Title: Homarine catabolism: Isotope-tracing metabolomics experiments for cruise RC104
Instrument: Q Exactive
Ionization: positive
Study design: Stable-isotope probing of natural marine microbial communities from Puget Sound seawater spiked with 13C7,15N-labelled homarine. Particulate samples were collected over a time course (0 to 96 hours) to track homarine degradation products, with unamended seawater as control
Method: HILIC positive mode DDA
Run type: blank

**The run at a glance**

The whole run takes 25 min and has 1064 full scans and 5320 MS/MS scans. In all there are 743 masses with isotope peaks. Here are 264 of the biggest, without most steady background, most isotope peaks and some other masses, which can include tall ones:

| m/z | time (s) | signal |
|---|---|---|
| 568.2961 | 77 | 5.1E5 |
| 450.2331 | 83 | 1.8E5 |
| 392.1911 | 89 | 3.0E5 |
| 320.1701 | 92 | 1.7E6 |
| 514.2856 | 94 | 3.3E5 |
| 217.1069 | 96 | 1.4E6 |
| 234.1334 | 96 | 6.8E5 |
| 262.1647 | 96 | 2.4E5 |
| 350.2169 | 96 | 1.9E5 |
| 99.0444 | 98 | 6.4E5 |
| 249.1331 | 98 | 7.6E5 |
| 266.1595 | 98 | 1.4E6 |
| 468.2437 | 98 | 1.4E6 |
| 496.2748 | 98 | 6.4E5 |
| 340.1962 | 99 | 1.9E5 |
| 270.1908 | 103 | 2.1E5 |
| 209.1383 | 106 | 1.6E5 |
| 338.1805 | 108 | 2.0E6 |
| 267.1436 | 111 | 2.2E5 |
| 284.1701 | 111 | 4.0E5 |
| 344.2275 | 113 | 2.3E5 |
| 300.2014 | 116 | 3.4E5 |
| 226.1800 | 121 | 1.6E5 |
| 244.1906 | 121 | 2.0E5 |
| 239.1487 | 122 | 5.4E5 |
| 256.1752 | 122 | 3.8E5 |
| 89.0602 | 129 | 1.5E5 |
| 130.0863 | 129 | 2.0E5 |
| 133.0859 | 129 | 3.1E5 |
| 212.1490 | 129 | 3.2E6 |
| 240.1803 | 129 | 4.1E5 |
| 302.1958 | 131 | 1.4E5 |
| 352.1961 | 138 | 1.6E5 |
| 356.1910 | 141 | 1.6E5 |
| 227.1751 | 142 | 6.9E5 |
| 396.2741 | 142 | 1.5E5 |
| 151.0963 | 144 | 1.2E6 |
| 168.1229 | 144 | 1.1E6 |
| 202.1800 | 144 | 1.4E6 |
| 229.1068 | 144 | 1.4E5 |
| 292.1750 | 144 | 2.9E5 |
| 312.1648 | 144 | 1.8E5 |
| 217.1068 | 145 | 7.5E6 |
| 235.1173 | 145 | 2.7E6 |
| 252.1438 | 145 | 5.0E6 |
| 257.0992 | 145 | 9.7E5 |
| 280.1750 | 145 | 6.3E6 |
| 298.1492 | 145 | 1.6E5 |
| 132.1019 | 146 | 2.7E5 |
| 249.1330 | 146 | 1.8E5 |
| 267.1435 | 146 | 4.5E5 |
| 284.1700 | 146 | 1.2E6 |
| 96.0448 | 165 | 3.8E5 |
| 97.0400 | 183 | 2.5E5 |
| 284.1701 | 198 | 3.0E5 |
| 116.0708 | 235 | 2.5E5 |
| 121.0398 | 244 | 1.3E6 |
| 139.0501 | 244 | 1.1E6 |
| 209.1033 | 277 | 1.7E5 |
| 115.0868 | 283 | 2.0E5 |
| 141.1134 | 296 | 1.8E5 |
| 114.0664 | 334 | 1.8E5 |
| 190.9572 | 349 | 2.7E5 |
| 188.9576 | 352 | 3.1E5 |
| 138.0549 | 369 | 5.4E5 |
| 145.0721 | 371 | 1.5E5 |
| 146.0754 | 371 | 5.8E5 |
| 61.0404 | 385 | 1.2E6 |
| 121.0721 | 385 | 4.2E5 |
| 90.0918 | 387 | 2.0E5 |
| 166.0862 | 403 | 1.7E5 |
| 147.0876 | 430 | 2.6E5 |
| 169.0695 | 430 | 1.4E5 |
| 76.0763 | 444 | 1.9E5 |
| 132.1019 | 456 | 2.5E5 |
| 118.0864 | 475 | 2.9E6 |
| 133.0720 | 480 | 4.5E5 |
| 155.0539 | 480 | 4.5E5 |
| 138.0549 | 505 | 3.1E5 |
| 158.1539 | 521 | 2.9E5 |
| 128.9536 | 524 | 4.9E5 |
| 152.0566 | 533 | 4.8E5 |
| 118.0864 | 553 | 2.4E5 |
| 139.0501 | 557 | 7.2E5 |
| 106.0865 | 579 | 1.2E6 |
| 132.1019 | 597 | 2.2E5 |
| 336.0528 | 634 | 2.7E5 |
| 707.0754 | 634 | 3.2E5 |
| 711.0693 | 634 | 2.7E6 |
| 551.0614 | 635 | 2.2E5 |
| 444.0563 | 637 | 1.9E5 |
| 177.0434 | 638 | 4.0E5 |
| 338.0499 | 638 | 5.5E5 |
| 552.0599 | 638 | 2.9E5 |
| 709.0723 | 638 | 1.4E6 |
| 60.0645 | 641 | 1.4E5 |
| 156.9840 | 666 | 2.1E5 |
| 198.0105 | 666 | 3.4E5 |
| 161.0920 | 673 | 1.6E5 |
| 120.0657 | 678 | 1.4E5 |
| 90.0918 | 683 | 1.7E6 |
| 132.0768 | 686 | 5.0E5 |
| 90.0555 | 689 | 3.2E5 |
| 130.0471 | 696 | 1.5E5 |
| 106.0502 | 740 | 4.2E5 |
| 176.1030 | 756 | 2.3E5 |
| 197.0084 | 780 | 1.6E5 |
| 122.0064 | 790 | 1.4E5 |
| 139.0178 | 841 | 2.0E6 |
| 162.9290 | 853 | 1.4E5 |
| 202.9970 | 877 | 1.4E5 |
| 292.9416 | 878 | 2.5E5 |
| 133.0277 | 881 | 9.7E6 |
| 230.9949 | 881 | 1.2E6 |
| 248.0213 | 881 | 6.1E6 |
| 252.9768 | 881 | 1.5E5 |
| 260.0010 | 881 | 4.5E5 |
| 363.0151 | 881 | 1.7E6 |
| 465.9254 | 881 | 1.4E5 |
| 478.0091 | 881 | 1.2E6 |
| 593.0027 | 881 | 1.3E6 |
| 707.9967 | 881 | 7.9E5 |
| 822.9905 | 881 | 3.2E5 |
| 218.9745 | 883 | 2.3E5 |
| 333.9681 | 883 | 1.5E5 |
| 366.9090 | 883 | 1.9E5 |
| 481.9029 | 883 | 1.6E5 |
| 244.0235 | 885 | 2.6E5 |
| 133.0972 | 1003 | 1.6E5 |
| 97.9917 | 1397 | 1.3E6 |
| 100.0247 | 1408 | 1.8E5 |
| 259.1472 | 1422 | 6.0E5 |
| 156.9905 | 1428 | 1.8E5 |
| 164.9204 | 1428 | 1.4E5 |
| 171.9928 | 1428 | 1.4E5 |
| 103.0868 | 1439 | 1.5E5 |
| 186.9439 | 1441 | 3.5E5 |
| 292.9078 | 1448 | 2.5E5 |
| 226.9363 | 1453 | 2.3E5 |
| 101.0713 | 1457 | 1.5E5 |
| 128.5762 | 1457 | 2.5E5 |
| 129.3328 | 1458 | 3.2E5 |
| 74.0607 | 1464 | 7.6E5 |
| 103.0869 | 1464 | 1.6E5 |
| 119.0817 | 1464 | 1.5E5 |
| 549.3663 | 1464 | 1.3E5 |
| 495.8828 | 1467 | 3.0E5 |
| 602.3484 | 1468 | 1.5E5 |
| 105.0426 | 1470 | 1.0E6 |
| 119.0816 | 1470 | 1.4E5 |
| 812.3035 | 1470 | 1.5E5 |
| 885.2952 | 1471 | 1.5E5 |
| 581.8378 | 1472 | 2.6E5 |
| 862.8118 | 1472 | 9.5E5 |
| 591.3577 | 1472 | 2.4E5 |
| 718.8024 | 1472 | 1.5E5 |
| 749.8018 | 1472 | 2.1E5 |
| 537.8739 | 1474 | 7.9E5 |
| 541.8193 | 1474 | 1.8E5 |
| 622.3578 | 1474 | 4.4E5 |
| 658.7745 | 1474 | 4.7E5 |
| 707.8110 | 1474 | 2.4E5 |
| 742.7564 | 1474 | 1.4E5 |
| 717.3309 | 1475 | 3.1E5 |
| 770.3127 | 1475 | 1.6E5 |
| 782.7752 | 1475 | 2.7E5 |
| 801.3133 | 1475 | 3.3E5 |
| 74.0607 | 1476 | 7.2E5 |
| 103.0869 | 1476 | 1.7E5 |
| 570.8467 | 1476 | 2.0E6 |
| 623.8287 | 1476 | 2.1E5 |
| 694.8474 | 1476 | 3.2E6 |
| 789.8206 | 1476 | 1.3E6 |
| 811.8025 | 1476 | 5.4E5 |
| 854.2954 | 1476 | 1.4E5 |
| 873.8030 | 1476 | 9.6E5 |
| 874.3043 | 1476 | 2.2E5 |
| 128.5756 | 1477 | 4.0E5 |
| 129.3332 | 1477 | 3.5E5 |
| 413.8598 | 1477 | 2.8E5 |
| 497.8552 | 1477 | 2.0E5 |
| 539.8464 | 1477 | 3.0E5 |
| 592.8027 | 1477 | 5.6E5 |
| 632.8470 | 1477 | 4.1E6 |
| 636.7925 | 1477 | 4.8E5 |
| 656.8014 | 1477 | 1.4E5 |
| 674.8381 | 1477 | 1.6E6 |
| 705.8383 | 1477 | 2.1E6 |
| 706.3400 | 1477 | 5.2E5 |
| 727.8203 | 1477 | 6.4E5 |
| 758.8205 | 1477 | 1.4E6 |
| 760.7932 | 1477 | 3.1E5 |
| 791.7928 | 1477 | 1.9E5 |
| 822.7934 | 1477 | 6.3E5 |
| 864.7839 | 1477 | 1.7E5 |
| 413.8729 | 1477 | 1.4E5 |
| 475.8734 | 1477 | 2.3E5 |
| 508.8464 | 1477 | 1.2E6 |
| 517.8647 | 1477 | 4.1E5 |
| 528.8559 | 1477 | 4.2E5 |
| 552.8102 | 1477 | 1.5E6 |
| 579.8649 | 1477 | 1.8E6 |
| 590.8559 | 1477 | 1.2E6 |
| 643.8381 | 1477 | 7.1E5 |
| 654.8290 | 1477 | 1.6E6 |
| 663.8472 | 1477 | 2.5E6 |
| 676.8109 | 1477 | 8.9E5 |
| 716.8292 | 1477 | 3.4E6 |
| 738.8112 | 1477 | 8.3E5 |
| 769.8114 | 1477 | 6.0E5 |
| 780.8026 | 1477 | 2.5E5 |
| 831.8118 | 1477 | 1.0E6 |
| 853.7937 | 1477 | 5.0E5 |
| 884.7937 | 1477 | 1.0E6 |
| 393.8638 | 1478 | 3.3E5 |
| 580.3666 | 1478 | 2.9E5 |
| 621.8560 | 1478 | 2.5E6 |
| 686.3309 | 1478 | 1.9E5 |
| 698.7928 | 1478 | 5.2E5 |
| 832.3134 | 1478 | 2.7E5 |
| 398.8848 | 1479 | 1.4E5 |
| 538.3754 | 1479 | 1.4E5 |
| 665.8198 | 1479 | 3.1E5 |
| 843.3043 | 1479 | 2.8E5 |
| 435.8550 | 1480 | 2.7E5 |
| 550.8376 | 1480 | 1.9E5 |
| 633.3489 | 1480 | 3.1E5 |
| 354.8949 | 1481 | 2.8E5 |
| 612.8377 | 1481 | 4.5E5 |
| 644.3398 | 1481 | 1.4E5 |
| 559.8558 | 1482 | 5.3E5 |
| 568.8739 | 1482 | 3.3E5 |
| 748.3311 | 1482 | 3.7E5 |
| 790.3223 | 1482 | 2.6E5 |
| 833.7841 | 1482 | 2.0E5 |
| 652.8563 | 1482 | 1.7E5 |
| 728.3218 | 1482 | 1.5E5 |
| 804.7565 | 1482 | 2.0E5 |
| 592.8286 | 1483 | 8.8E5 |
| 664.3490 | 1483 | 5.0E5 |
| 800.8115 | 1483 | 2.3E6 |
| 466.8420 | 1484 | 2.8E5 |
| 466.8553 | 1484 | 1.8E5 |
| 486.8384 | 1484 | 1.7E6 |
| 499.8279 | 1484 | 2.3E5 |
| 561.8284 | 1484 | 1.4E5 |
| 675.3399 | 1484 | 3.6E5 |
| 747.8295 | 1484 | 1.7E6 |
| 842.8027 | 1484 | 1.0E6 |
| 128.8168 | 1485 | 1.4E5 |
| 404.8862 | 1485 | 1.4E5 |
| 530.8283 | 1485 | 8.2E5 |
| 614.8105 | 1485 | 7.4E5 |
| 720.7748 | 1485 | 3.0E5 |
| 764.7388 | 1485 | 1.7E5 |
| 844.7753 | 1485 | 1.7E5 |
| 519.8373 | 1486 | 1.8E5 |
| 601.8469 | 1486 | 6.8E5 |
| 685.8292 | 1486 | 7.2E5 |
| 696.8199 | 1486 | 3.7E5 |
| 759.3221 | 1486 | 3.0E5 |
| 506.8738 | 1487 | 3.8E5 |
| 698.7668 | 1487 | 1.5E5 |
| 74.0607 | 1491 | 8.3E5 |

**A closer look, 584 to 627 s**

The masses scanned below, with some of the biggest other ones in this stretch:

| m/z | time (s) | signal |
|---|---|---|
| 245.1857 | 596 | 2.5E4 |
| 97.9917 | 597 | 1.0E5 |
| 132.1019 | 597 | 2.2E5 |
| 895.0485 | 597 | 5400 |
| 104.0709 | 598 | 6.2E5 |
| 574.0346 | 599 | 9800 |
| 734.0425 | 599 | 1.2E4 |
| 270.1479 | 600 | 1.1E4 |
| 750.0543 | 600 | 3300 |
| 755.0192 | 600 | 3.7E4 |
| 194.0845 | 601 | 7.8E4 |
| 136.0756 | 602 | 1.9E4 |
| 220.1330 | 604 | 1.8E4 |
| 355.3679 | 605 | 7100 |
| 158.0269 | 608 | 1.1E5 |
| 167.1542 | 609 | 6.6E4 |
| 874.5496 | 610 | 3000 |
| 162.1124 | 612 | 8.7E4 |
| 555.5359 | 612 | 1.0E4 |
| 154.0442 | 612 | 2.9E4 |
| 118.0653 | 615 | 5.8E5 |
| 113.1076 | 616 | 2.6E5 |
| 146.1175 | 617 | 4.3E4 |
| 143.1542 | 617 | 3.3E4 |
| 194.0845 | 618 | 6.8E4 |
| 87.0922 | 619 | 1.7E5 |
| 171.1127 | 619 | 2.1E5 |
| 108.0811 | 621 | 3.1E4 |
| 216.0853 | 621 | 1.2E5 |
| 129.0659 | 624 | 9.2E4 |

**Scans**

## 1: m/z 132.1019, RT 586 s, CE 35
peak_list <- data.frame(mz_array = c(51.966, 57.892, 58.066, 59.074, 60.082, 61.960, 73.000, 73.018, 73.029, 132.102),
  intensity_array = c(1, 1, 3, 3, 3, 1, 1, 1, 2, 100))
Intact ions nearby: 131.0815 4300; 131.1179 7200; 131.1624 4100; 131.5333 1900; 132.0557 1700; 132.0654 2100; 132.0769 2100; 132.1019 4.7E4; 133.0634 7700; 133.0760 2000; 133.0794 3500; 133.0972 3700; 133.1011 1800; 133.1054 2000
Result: Likely Beta-alanine betaine, C[N+](C)(C)CCC(=O)[O-] or a close isomer (C6H13NO2, [M+H]+). Confidence 0.74.
Peaks: 58.066 C3H8N+ dimethyliminium; 60.082 C3H10N+ protonated trimethylamine; 73.029 C3H5O2+ loss of C3H9N; 132.102 C6H14NO2+ precursor

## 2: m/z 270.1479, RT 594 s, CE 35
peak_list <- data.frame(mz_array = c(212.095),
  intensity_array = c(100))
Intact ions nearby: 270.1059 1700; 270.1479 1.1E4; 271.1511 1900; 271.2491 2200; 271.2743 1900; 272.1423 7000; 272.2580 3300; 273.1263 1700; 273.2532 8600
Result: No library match. Ranked ion formulas (unconfirmed): C9H24N3O4S+ 0.32.

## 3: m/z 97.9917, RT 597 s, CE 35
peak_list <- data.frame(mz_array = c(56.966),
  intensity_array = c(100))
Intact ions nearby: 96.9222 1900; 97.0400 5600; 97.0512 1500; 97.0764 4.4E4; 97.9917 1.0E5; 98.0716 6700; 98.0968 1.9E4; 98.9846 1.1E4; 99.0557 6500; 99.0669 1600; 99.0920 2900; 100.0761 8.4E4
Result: Reads as inorganic or metal-containing ion. This scan alone may not settle the call. Confidence 0.78.

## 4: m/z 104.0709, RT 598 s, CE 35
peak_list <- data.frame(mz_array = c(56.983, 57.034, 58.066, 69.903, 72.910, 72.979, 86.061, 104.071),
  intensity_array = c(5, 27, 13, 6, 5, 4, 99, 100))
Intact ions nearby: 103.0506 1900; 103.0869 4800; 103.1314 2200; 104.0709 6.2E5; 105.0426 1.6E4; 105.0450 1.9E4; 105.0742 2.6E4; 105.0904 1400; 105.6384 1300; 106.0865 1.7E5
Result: [M+H]+ of C4H9NO2, probably 3-aminoisobutanoic acid, CC(CN)C(=O)O. Confidence 0.80.
Chance of each structure for C4H9NO2 [M+H]+: 3-aminoisobutanoic acid, CC(CN)C(=O)O (80%); other (20%)
Peaks: 57.034 C3H5O+ loss of CH5NO; 58.066 C3H8N+ loss of CH2O2; 86.061 C4H8NO+ loss of H2O; 104.071 C4H10NO2+ precursor

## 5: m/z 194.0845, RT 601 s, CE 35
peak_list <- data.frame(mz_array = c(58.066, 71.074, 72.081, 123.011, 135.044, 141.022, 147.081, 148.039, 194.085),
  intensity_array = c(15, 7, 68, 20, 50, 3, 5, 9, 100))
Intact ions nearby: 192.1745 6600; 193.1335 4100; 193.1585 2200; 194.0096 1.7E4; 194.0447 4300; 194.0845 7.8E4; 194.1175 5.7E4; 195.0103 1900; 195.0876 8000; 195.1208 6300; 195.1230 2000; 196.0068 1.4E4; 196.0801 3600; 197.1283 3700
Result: Ion formula probably C7H16NO3S+. Confidence 0.77.
Peaks: 58.066 C3H8N+; 72.081 C4H10N+; 123.011 C3H7O3S+ loss of C4H9N; 194.085 C7H16NO3S+ precursor

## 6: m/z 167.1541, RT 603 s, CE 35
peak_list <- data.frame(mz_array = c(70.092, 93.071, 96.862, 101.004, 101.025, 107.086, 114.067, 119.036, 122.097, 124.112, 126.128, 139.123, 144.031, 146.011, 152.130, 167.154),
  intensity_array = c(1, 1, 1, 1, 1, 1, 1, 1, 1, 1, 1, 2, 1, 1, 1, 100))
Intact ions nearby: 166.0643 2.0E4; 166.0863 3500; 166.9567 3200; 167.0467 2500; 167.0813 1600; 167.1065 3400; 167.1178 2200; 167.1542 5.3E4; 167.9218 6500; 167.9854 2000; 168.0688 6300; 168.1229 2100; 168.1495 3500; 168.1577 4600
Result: Ion formula probably C10H19N2+. Confidence 0.88.
Peaks: 93.071 C7H9+ loss of C3H10N2; 107.086 C8H11+ loss of C2H8N2; 122.097 C8H12N+ loss of C2H7N; 124.112 C8H14N+ loss of C2H5N; 126.128 C8H16N+ loss of C2H3N; 139.123 C8H15N2+ loss of C2H4; 167.154 C10H19N2+ precursor

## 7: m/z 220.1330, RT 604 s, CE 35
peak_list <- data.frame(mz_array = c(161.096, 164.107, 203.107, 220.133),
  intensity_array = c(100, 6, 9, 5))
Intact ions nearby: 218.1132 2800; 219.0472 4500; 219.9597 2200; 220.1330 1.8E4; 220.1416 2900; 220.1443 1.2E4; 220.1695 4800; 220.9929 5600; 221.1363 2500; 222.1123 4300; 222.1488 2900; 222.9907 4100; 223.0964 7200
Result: Ion formula probably C13H18NO2+. This spectrum alone may not be enough to confirm it. Confidence 0.83. The spectrum may be mixed.
Peaks: 161.096 C11H13O+ loss of C2H5NO; 164.107 C10H14NO+ loss of C3H4O; 203.107 C13H15O2+ loss of NH3; 220.133 C13H18NO2+ precursor

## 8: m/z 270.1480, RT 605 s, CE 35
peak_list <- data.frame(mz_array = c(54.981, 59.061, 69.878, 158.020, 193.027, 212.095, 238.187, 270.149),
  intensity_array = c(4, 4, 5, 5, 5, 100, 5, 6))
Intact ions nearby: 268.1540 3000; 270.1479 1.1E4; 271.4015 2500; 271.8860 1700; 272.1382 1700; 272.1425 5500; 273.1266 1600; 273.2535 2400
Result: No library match. Ranked ion formulas (unconfirmed): C9H24N3O4S+ 0.12.

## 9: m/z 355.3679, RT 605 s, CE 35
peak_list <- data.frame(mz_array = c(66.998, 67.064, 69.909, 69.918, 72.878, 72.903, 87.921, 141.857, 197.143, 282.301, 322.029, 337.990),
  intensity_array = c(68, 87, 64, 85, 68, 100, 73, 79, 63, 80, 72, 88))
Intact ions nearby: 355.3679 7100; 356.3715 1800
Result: Ion formula C22H47N2O+; adduct and structure open. This ion alone may not settle the call. Some main peaks are unassigned, so the spectrum may be mixed.

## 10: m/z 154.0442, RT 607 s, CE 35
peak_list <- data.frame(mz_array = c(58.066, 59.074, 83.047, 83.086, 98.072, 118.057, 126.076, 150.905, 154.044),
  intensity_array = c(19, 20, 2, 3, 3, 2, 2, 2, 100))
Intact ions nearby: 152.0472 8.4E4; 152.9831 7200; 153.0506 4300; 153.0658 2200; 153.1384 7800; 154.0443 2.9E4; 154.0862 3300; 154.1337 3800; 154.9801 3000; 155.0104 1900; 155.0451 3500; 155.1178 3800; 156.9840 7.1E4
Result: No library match. No confident formula.

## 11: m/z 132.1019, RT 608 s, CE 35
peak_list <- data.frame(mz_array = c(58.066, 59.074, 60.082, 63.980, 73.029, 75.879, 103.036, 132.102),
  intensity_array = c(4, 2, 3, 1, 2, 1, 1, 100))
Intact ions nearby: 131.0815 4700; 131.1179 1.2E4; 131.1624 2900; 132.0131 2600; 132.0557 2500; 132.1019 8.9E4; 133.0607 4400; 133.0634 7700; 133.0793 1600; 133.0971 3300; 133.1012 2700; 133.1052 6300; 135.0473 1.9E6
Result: Likely Beta-alanine betaine, C[N+](C)(C)CCC(=O)[O-] or a close isomer (C6H13NO2, [M+H]+). Confidence 0.76.
Peaks: 58.066 C3H8N+ dimethyliminium; 60.082 C3H10N+ protonated trimethylamine; 73.029 C3H5O2+ loss of C3H9N; 132.102 C6H14NO2+ precursor

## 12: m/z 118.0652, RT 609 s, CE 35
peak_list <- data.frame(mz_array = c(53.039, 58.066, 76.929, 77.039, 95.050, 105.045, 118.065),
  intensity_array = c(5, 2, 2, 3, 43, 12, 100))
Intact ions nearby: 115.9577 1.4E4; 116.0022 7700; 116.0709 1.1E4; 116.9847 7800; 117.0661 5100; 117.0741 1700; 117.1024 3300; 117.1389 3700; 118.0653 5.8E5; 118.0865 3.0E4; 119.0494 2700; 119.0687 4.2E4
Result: Ion formula probably C8H8N+.

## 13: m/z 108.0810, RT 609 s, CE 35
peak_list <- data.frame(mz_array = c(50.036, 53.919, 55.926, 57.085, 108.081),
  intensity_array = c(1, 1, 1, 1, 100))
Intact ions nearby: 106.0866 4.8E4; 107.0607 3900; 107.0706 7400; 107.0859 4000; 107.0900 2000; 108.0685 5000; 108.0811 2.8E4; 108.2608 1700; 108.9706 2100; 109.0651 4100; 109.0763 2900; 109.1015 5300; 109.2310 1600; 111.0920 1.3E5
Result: Ion formula C7H10N+; adduct and structure open. This scan alone may not settle the call.

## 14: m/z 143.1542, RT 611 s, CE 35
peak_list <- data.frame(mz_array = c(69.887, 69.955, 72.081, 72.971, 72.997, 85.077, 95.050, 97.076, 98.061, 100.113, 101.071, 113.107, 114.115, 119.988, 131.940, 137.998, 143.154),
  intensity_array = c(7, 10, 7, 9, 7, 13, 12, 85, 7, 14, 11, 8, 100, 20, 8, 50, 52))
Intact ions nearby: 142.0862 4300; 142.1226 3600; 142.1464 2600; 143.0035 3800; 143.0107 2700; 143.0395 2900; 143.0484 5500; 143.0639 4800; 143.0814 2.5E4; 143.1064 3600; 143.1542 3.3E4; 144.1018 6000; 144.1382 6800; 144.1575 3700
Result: Ion formula probably C8H19N2+. The spectrum may be mixed.

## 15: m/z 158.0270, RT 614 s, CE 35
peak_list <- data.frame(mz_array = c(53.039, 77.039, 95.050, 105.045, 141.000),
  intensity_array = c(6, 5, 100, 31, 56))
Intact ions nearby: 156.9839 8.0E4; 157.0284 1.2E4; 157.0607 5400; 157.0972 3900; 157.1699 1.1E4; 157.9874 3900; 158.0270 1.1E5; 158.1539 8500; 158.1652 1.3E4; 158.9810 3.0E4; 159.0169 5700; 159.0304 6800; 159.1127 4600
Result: C6H7NO2S, seen as [M+H]+. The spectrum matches Benzenesulfonamide, N=S(=O)(O)c1ccccc1 (MSI level 2).
Peaks: 53.039 C4H5+; 77.039 C6H5+ phenyl; 95.050 C6H7O+ loss of HNOS; 141.000 C6H5O2S+ loss of NH3

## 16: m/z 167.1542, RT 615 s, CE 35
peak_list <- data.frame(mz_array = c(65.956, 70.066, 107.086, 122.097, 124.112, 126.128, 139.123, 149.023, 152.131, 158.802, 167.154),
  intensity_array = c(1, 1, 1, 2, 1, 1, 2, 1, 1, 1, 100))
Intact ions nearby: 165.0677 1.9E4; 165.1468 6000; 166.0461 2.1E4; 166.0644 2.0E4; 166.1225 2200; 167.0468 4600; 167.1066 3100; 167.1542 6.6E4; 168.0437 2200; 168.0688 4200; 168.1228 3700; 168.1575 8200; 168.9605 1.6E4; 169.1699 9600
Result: Ion formula C10H19N2+; adduct and structure open. Confidence 1.00.
Peaks: 70.066 C4H8N+ loss of C6H11N; 107.086 C8H11+ loss of C2H8N2; 122.097 C8H12N+ loss of C2H7N; 124.112 C8H14N+ loss of C2H5N; 126.128 C8H16N+ loss of C2H3N; 139.123 C8H15N2+ loss of C2H4; 167.154 C10H19N2+ precursor

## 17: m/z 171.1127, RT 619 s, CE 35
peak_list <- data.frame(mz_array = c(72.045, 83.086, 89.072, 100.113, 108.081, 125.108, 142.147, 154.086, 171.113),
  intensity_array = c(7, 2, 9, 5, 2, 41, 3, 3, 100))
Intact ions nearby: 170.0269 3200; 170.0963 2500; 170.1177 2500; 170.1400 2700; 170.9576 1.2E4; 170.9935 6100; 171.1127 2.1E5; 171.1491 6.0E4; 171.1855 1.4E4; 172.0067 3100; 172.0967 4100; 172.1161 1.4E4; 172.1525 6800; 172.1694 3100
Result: C8H15N2O2+; most likely C8H14N2O2 as [M+H]+. No structure assigned. Confidence 0.84.
Peaks: 72.045 C3H6NO+ loss of C5H9NO; 83.086 C6H11+ loss of C2H4N2O2; 89.072 C3H9N2O+ loss of C5H6O; 100.113 C6H14N+ loss of C2HNO2; 108.081 C7H10N+ loss of CH5NO2; 125.108 C7H13N2+ loss of CH2O2; 154.086 C8H12NO2+ loss of NH3; 171.113 C8H15N2O2+ precursor

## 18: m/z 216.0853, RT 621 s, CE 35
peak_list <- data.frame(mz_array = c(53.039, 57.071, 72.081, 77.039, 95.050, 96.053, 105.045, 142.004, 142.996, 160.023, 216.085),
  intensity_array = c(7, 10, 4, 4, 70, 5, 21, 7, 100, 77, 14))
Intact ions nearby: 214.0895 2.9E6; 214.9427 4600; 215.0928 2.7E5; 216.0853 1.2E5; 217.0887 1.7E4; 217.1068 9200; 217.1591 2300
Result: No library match. No confident formula. Mass differences fit C4H8 to 160.023. Low-mass fragments fit 105.045 C6H5N2+, 95.050 C6H7O+.

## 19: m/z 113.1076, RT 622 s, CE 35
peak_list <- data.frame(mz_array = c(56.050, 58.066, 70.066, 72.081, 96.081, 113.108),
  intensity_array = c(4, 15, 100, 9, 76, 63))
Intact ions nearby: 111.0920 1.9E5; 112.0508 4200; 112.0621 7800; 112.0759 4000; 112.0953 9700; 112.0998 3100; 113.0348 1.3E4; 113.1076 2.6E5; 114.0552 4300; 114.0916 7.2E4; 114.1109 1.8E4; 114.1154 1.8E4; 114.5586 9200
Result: C6H13N2+; most likely C6H12N2 as [M+H]+. No structure assigned. Confidence 0.96.
Peaks: 56.050 C3H6N+ loss of C3H7N; 58.066 C3H8N+ loss of C3H5N; 70.066 C4H8N+ loss of C2H5N; 72.081 C4H10N+ loss of C2H3N; 96.081 C6H10N+ loss of NH3; 113.108 C6H13N2+ precursor

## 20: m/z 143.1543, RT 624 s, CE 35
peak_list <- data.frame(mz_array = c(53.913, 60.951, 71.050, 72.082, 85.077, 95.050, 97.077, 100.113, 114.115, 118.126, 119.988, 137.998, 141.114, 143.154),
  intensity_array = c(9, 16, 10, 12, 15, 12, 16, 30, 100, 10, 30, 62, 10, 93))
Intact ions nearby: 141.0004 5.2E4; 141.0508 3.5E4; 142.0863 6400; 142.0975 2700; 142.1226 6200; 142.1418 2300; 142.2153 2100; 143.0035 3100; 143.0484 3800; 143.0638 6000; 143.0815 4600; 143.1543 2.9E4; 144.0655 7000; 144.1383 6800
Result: Ion formula probably C8H19N2+. Confidence 0.56.
Peaks: 72.082 C4H10N+ loss of C4H9N; 85.077 C4H9N2+ loss of C4H10; 100.113 C6H14N+ loss of C2H5N; 143.154 C8H19N2+ precursor

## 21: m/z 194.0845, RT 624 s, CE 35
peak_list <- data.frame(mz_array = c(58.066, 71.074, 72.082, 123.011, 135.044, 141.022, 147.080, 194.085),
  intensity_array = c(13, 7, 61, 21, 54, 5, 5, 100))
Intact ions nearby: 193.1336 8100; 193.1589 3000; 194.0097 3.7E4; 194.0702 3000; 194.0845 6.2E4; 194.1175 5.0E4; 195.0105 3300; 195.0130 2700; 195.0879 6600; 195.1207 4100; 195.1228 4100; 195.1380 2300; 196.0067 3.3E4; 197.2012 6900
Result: Ion formula probably C7H16NO3S+. Confidence 0.77. The spectrum may be mixed.
Peaks: 58.066 C3H8N+; 72.082 C4H10N+; 123.011 C3H7O3S+ loss of C4H9N; 194.085 C7H16NO3S+ precursor

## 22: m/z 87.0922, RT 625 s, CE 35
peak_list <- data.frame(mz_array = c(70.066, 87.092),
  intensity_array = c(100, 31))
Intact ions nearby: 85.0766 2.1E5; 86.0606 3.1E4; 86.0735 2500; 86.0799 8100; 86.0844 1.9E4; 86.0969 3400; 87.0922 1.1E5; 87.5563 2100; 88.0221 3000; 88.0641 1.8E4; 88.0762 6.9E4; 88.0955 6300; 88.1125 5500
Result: C4H11N2+; most likely C4H10N2 as [M+H]+. No structure assigned. Confidence 0.85.
Chance of each structure for C4H10N2 [M+H]+: 2-methylprop-1-ene-1,1-diamine, CC(C)=C(N)N (11%); 1-imino-2-methylpropan-2-amine, CC(C)(N)C=N (4%); but-3-ene-1,1-diamine, C=CCC(N)N (4%); 2-(methylideneamino)propan-2-amine, C=NC(C)(C)N (4%); pyrrolidin-3-amine, NC1CCNC1 (3%); other (74%)
Peaks: 70.066 C4H8N+ loss of NH3; 87.092 C4H11N2+ precursor

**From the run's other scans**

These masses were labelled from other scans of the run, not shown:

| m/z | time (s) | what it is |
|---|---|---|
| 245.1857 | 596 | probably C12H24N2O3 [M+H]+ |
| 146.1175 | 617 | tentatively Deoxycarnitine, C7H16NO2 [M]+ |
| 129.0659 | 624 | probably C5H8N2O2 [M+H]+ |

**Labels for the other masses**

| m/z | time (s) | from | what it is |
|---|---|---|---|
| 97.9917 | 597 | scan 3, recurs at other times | probably an inorganic or metal-containing ion (perhaps background, or a peak's tail) |
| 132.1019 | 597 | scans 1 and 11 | likely Beta-alanine betaine or an isomer, C6H13NO2 [M+H]+ |
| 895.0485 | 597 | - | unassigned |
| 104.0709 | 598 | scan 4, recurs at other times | likely 3-aminoisobutanoic acid, C4H9NO2 [M+H]+ (perhaps background, or a peak's tail) |
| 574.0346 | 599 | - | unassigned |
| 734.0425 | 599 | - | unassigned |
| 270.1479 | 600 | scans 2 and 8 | unassigned |
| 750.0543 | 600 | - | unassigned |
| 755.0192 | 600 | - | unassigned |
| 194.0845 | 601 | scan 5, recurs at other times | tentatively C7H16NO3S+ (perhaps background, or a peak's tail) |
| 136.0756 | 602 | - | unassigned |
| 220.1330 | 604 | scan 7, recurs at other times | tentatively C13H18NO2+ (the spectrum may be mixed) (perhaps background, or a peak's tail) |
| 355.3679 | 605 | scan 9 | probably C22H47N2O+ (the spectrum may be mixed) |
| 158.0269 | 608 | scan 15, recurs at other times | putatively Benzenesulfonamide, C6H7NO2S [M+H]+ (perhaps background, or a peak's tail) |
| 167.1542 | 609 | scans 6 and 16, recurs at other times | tentatively C10H19N2+ (perhaps background, or a peak's tail) |
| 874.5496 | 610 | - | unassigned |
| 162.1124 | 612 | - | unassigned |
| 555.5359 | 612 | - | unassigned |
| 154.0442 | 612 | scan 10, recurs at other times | unassigned (perhaps background, or a peak's tail) |
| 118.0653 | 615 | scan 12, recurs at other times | tentatively C8H8N+ (perhaps background, or a peak's tail) |
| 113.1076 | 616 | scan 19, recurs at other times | probably C6H12N2 [M+H]+ (perhaps background, or a peak's tail) |
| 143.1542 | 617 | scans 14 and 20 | tentatively C8H19N2+ (the spectrum may be mixed) |
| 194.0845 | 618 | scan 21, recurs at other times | tentatively C7H16NO3S+ (the spectrum may be mixed) (perhaps background, or a peak's tail) |
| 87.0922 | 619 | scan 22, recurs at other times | probably C4H10N2 [M+H]+ (perhaps background, or a peak's tail) |
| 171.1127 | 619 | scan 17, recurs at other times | probably C8H14N2O2 [M+H]+ (perhaps background, or a peak's tail) |
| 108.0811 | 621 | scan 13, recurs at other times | probably C7H10N+ (perhaps background, or a peak's tail) |
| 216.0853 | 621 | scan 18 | unassigned |